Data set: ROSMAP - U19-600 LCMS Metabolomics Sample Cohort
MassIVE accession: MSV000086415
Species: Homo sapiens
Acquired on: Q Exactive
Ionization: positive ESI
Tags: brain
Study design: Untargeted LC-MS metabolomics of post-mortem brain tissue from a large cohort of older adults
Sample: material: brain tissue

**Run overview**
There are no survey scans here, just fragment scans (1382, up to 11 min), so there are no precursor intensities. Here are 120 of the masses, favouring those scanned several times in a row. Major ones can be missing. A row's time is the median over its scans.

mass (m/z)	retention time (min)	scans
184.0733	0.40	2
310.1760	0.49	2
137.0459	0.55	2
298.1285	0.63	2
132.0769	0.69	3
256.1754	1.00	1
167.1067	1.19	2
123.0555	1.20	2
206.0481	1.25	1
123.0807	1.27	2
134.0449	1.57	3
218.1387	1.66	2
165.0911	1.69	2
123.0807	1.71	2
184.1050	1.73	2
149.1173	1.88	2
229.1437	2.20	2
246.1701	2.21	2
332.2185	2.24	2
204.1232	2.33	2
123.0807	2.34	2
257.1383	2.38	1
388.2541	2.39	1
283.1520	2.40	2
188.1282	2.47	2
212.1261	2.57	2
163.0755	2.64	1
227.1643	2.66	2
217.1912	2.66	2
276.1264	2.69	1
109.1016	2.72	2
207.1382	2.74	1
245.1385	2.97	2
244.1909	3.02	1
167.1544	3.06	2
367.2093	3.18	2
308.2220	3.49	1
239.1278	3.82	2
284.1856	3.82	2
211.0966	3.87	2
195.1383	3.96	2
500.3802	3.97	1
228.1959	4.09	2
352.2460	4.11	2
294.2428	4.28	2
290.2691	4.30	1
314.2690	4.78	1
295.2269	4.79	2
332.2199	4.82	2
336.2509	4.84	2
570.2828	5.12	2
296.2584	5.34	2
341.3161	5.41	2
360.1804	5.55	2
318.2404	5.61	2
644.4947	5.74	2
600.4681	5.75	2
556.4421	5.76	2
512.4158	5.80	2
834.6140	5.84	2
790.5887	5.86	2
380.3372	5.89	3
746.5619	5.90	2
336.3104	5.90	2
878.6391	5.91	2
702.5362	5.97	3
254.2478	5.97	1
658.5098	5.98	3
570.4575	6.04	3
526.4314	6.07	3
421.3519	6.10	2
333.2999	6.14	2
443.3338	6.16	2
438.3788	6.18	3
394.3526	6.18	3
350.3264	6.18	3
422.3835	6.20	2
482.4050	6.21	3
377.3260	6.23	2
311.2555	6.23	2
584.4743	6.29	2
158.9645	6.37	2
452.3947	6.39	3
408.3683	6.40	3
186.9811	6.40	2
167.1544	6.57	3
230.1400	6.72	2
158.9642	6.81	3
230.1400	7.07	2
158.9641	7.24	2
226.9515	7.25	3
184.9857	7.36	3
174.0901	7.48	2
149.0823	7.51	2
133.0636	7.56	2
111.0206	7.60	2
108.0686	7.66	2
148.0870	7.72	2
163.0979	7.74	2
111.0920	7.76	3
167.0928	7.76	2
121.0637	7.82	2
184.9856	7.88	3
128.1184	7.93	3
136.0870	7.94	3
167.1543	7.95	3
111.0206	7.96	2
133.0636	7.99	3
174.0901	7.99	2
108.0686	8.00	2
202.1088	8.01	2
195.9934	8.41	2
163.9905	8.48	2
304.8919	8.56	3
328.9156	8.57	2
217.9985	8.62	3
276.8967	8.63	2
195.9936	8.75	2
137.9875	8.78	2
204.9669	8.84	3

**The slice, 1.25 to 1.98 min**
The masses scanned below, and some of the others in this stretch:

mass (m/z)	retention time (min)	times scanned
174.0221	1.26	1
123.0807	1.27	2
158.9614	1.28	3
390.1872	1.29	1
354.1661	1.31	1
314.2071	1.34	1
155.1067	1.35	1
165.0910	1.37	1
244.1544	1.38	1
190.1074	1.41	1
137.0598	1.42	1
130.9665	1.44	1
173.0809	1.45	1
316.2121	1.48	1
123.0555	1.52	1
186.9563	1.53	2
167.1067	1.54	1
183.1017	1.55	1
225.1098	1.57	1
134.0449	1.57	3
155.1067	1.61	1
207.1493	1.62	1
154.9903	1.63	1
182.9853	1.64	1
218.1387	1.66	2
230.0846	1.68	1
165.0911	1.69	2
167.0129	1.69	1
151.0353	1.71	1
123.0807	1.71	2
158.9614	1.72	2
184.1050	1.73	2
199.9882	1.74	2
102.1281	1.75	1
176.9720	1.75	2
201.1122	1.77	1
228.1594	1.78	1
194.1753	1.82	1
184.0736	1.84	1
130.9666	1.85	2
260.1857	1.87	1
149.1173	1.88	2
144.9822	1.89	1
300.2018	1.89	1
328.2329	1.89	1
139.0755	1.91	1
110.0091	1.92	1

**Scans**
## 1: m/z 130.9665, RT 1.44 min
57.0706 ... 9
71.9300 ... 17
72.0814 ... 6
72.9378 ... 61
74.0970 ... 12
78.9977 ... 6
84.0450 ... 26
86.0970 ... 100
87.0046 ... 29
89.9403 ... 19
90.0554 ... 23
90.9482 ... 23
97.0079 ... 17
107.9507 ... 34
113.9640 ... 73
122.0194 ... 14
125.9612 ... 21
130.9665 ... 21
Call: Reads as iron adduct ion (FeC2H5NO2+). Estimated probability 0.97.

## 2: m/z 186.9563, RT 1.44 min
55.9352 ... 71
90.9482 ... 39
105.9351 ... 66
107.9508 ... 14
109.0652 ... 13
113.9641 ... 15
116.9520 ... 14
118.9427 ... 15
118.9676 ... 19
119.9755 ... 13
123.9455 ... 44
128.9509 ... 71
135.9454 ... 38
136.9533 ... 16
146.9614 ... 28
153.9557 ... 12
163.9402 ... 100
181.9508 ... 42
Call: Reads as inorganic or metal-containing ion. Estimated probability 0.80.

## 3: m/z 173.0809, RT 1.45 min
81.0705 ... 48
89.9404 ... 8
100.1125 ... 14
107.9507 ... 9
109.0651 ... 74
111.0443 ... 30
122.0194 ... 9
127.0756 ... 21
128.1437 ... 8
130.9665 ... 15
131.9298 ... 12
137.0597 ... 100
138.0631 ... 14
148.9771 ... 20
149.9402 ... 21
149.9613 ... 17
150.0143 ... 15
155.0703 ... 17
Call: Likely formula C8H12O4 ([M+H]+, ion C8H13O4+). Estimated probability 0.81.
Annotated peaks:
  81.0705 = C6H9+ (loss of C2H4O4)
  109.0651 = C7H9O+ (loss of CH2O2 + H2O)
  111.0443 = C6H7O2+ (loss of C2H6O2)
  127.0756 = C7H11O2+ (loss of CH2O2)
  137.0597 = C8H9O2+ (loss of 2 H2O)
  155.0703 = C8H11O3+ (loss of H2O)

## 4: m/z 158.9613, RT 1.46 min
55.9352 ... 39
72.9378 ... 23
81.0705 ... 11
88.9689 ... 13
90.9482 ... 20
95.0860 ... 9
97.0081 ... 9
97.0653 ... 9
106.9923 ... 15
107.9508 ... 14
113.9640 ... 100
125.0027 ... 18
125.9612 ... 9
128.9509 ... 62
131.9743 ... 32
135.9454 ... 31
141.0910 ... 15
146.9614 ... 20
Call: Reads as salt cluster ion. Estimated probability 0.80.

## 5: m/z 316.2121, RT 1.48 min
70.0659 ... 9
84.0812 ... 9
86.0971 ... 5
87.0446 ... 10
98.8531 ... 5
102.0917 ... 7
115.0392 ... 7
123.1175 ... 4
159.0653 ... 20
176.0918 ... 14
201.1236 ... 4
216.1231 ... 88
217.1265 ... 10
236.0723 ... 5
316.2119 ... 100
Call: Tentatively COC(=O)CCC(=O)OCCN1C(C)(C)CC(O)CC1(C)C (C16H29NO5, [M+H]+). Estimated probability 0.62.
Annotated peaks:
  70.0659 = C4H8N+
  84.0812 = C5H10N+
  86.0971 = C5H12N+
  87.0446 = C4H7O2+
  102.0917 = C5H12NO+
  115.0392 = C5H7O3+
  123.1175 = C9H15+
  159.0653 = C7H11O4+
  176.0918 = C7H14NO4+
  216.1231 = C10H18NO4+
  316.2119 = C16H30NO5+ (precursor)
Possible structures for C16H29NO5 [M+H]+ (probability):
  COC(=O)CCC(=O)OCCN1C(C)(C)CC(O)CC1(C)C (62%)
  C=C(CC(=O)OC)OOCCN1C(C)(C)CC(O)CC1(C)C (6%)
  COC(=O)CCC(=O)OCCN1C(C)(C)CCC(O)C1(C)C (3%)
  not listed (29%)

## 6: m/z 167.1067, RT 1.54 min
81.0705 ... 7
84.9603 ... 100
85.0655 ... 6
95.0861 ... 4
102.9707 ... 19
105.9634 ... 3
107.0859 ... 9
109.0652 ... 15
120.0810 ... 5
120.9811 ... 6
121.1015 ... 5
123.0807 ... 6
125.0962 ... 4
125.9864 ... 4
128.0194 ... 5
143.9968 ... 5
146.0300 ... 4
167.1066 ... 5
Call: Likely formula C10H14O2 ([M+H]+, ion C10H15O2+). Some main peaks are unassigned, so the spectrum may be mixed.

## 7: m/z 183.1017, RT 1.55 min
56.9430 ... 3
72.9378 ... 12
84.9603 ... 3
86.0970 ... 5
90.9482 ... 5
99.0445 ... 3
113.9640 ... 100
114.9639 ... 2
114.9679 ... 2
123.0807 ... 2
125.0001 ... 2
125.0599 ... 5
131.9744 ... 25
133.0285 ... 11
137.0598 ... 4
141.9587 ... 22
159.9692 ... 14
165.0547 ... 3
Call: Ion formula C10H15O3+; adduct and structure open. May be an in-source fragment. Some main peaks are unassigned, so the spectrum may be mixed.

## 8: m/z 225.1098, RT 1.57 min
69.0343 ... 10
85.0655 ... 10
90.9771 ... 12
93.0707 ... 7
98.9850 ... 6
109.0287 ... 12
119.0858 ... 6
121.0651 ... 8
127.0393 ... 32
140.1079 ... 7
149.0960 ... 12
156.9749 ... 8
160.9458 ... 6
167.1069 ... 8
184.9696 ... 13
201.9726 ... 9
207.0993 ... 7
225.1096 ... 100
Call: Precursor loses H2O to 207.0993. By mass alone: 85.0655 C5H9O+.

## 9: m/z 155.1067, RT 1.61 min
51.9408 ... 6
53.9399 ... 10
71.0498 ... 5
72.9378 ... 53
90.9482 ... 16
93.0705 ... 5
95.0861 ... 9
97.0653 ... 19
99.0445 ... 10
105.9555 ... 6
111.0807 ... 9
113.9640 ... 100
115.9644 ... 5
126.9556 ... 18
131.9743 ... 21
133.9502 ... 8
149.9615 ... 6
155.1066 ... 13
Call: Ion formula C9H15O2+; adduct and structure open. A better scan would help confirm this. Some main peaks are unassigned, so the spectrum may be mixed.

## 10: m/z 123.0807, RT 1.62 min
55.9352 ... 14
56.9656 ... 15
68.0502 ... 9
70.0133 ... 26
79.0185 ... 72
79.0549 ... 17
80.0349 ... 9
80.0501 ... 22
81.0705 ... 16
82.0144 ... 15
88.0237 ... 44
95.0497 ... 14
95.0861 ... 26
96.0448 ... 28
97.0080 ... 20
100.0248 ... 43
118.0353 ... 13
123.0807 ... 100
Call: Likely formula C8H10O ([M+H]+, ion C8H11O+).

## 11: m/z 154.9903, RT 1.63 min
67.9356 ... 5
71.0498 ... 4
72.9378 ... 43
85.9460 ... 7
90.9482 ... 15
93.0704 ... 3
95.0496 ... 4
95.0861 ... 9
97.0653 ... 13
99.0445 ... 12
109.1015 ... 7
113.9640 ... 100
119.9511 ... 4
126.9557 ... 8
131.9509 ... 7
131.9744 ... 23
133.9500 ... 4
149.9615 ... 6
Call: Reads as inorganic or metal-containing ion. Estimated probability 0.80.

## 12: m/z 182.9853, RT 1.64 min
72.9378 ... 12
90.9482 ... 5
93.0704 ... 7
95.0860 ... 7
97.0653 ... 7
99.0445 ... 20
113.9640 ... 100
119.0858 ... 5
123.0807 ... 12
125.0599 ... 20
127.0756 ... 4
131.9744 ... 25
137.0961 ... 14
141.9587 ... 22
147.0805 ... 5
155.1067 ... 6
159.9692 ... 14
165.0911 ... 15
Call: Reads as iron adduct ion (FeC5H7N2O2+). Estimated probability 0.93.

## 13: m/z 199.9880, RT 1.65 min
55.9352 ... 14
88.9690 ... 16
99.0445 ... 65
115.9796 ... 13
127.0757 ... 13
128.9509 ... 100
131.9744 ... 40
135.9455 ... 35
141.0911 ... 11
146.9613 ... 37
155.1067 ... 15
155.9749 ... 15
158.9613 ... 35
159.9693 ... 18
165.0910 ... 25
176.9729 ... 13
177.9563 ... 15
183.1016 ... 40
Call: Reads as iron adduct ion (FeC5H8N2O3+). Estimated probability 0.96.

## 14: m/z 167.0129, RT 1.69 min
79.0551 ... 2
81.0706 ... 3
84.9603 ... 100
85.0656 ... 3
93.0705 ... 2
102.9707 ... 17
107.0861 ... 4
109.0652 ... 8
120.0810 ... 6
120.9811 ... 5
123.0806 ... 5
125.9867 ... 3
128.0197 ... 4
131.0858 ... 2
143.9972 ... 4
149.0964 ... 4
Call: Reads as calcium adduct ion (CaC5H7N2O2+). Estimated probability 0.54.

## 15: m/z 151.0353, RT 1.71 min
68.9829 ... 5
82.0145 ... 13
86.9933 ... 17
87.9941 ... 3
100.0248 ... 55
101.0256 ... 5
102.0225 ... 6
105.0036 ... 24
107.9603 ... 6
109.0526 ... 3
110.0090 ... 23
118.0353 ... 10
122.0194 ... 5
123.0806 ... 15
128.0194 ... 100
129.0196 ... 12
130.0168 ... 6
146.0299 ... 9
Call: Reads as magnesium adduct ion (MgC5H7N2O2+). Estimated probability 0.79.

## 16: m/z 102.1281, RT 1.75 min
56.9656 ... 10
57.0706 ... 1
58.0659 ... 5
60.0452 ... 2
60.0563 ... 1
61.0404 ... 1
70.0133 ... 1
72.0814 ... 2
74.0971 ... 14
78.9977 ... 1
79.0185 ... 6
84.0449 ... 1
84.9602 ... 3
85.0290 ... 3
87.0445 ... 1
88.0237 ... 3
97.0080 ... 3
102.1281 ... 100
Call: Tentatively Triethylamine, CCN(CC)CC (C6H15N, [M+H]+).

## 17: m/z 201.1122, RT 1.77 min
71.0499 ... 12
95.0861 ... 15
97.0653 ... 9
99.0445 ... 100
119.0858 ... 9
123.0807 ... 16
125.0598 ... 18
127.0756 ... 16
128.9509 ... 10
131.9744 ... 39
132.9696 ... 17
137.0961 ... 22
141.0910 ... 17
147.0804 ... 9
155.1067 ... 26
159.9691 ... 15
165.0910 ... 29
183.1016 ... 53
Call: Likely formula C10H16O4 ([M+H]+, ion C10H17O4+). Estimated probability 0.87.
Annotated peaks:
  71.0499 = C4H7O+
  95.0861 = C7H11+
  97.0653 = C6H9O+
  99.0445 = C5H7O2+
  119.0858 = C9H11+
  123.0807 = C8H11O+ (loss of C2H6O3)
  125.0598 = C7H9O2+ (loss of C3H8O2)
  127.0756 = C7H11O2+ (loss of C3H6O2)
  137.0961 = C9H13O+ (loss of CH2O2 + H2O)
  141.0910 = C8H13O2+ (loss of C2H4O2)
  147.0804 = C10H11O+ (loss of 3 H2O)
  155.1067 = C9H15O2+ (loss of CH2O2)
  165.0910 = C10H13O2+ (loss of 2 H2O)
  183.1016 = C10H15O3+ (loss of H2O)
Possible structures for C10H16O4 [M+H]+ (probability):
  6,9-dioxo-decanoic acid, CC(=O)CCC(=O)CCCCC(=O)O (31%)
  not listed (69%)

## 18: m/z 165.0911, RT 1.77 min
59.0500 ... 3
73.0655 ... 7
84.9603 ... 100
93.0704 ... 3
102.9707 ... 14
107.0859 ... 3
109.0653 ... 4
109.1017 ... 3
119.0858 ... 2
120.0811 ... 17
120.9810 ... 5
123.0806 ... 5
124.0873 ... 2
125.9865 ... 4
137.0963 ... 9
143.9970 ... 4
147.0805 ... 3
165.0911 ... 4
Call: By mass alone: 137.0963 C9H13O+, 120.0811 C8H10N+, 73.0655 C4H9O+. Often a marker: 120.0811 (phenylalanine immonium); isomers are possible.

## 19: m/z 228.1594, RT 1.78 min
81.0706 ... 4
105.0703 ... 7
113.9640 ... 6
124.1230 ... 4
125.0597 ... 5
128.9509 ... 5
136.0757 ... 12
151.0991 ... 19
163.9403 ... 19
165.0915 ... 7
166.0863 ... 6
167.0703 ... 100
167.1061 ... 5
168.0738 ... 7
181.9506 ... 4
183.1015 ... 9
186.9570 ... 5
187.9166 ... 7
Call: Likely formula C12H18O3 ([M+NH4]+, ion C12H22NO3+). Some main peaks are unassigned, so the spectrum may be mixed.

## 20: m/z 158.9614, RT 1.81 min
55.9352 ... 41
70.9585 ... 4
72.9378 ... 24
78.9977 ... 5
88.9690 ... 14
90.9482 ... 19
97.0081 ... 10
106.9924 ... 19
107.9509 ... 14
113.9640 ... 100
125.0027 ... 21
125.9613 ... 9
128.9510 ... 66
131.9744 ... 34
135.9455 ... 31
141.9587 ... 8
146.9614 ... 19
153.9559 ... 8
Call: Reads as salt cluster ion. Estimated probability 0.80.

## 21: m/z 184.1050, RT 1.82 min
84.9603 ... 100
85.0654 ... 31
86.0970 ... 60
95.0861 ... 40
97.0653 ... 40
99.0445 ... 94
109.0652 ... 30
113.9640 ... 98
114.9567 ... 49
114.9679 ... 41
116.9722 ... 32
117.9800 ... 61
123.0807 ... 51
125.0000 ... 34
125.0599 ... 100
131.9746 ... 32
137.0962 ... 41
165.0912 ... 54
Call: By mass alone: 86.0970 C5H12N+, 85.0654 C5H9O+.

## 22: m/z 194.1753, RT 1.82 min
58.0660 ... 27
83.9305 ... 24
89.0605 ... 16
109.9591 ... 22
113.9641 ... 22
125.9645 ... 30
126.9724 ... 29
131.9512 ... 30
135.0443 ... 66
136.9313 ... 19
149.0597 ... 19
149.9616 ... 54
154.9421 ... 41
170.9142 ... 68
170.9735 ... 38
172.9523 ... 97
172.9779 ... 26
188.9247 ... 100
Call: Reads as inorganic or metal-containing ion. Estimated probability 0.80.

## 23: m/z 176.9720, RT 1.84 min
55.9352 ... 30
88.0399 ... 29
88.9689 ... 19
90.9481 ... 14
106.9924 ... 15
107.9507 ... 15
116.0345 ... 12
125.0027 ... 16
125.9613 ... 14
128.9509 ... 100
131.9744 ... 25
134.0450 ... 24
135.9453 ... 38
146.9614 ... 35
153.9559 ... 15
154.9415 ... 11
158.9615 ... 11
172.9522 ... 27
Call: Reads as inorganic or metal-containing ion. Estimated probability 0.80.

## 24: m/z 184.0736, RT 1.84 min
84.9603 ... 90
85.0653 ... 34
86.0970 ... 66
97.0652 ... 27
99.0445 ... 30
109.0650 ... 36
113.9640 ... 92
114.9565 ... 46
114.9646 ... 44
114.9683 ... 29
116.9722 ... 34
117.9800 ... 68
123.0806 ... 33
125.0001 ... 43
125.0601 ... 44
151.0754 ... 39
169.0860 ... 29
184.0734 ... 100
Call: Ion formula C5H15NO4P+; adduct and structure open. Some main peaks are unassigned, so the spectrum may be mixed.

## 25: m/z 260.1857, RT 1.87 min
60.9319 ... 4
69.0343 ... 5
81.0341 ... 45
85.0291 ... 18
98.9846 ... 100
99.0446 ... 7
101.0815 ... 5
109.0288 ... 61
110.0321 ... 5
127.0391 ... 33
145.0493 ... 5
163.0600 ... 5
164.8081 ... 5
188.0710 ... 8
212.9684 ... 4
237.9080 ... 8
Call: Ion formula probably C13H26NO4+. This ion alone may not settle the call. Estimated probability 0.68.
Annotated peaks:
  69.0343 = C4H5O+
  81.0341 = C5H5O+
  85.0291 = C4H5O2+
  99.0446 = C5H7O2+
  109.0288 = C6H5O2+
  127.0391 = C6H7O3+
  145.0493 = C6H9O4+

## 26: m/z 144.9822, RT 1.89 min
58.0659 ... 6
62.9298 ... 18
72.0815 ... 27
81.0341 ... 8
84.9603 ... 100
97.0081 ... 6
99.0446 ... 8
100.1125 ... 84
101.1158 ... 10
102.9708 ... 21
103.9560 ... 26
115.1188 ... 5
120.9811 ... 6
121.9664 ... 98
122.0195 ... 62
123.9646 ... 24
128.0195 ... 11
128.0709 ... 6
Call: Reads as inorganic or metal-containing ion. Estimated probability 0.80.

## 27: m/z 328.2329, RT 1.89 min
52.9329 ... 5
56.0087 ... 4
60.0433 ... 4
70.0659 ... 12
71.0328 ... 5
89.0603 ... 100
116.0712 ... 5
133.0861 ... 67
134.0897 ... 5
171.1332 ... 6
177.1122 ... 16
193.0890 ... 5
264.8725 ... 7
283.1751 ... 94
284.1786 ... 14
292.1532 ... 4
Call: Tentatively CCOCCOCCOCCOCCOCCOCCO (C14H30O7, [M+NH4]+). Estimated probability 0.61. Likely class: Organooxygen compounds.
Annotated peaks:
  89.0603 = C4H9O2+
  133.0861 = C6H13O3+
  177.1122 = C8H17O4+
  283.1751 = C12H27O7+ (loss of C2H7N)
Possible structures for C14H30O7 [M+NH4]+ (probability):
  CCOCCOCCOCCOCCOCCOCCO (61%)
  not listed (39%)

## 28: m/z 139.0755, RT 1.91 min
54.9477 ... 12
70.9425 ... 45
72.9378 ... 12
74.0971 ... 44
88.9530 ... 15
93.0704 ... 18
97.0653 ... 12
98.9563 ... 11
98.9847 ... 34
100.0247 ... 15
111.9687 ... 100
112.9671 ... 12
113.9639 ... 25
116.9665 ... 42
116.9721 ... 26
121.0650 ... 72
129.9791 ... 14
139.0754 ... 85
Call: Ion formula C8H11O2+; adduct and structure open. A better scan would help confirm this. Some main peaks are unassigned, so the spectrum may be mixed.

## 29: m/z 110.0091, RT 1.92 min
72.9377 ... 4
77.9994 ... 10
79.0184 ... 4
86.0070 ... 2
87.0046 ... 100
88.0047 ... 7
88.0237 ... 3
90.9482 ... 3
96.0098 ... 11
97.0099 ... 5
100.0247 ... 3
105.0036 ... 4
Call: Reads as magnesium adduct ion (MgC3H4NO2+). Estimated probability 0.94.

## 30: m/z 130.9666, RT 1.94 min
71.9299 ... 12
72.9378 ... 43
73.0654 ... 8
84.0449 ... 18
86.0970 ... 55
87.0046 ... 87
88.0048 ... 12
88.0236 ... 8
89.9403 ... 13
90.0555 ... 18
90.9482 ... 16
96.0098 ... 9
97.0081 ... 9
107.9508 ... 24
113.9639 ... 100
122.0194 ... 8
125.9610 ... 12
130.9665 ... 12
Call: Reads as iron adduct ion (FeC2H5NO2+). Estimated probability 0.97.

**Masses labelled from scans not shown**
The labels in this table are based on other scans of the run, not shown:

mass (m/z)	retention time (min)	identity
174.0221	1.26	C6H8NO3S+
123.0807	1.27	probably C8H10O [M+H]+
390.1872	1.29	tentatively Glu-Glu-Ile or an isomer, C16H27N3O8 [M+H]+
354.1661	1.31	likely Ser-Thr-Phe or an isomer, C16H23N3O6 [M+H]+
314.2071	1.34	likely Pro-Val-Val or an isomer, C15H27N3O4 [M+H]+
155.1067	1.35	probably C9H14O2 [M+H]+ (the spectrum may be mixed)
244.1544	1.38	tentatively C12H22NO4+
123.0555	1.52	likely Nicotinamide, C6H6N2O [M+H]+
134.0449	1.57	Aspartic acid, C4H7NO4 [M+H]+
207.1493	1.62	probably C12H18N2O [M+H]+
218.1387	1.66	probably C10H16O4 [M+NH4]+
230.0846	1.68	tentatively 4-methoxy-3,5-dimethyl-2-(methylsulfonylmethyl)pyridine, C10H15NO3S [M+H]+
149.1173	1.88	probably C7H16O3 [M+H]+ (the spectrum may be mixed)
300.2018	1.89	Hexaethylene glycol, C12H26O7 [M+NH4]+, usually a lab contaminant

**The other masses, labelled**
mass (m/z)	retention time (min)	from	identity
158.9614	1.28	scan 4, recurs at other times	probably a salt cluster ion (perhaps background, or a peak's tail)
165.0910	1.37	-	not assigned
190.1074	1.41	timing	probably [M+NH4]+ of the molecule that gives 173.0809 (C8H12O4)
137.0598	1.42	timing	probably [M+H-2H2O]+ of the molecule that gives 173.0809 (C8H12O4)
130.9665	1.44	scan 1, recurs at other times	probably an iron adduct ion (perhaps background, or a peak's tail)
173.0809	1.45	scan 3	probably C8H12O4 [M+H]+
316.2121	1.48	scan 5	tentatively COC(=O)CCC(=O)OCCN1C(C)(C)CC(O)CC1(C)C, C16H29NO5 [M+H]+, usually a lab contaminant
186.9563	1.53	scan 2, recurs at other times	probably an inorganic or metal-containing ion (perhaps background, or a peak's tail)
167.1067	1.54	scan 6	probably C10H14O2 [M+H]+ (the spectrum may be mixed)
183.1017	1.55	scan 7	probably C10H15O3+ (the spectrum may be mixed)
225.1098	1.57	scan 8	not assigned
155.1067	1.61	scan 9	probably C9H15O2+ (the spectrum may be mixed)
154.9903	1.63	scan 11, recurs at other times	probably an inorganic or metal-containing ion (perhaps background, or a peak's tail)
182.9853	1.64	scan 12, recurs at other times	probably an iron adduct ion (perhaps background, or a peak's tail)
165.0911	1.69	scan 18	not assigned
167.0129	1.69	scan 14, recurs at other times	probably a calcium adduct ion (perhaps background, or a peak's tail)
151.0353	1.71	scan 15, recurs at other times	probably a magnesium adduct ion (perhaps background, or a peak's tail)
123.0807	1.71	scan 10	probably C8H10O [M+H]+
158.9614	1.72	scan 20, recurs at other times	probably a salt cluster ion (perhaps background, or a peak's tail)
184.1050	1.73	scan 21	not assigned
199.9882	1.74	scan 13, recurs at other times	probably an iron adduct ion (perhaps background, or a peak's tail)
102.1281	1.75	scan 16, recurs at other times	tentatively Triethylamine, C6H15N [M+H]+, usually a lab contaminant (perhaps background, or a peak's tail)
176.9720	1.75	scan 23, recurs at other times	probably an inorganic or metal-containing ion (perhaps background, or a peak's tail)
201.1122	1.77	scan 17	probably C10H16O4 [M+H]+
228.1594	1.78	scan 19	probably C12H18O3 [M+NH4]+ (the spectrum may be mixed)
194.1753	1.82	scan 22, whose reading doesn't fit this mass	not assigned
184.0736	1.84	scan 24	probably C5H15NO4P+ (the spectrum may be mixed)
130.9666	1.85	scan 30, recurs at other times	probably an iron adduct ion (perhaps background, or a peak's tail)
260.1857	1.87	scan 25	tentatively C13H26NO4+
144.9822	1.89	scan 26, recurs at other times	probably an inorganic or metal-containing ion (perhaps background, or a peak's tail)
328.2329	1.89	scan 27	tentatively CCOCCOCCOCCOCCOCCOCCO, C14H30O7 [M+NH4]+, usually a lab contaminant
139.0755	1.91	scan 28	probably C8H11O2+ (the spectrum may be mixed)
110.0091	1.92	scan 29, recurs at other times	probably a magnesium adduct ion (perhaps background, or a peak's tail)

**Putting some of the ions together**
- At 1.45 min, 3 masses probably come from one molecule, C8H12O4: 173.0809 [M+H]+, 190.1074 [M+NH4]+ and 137.0598 [M+H-2H2O]+.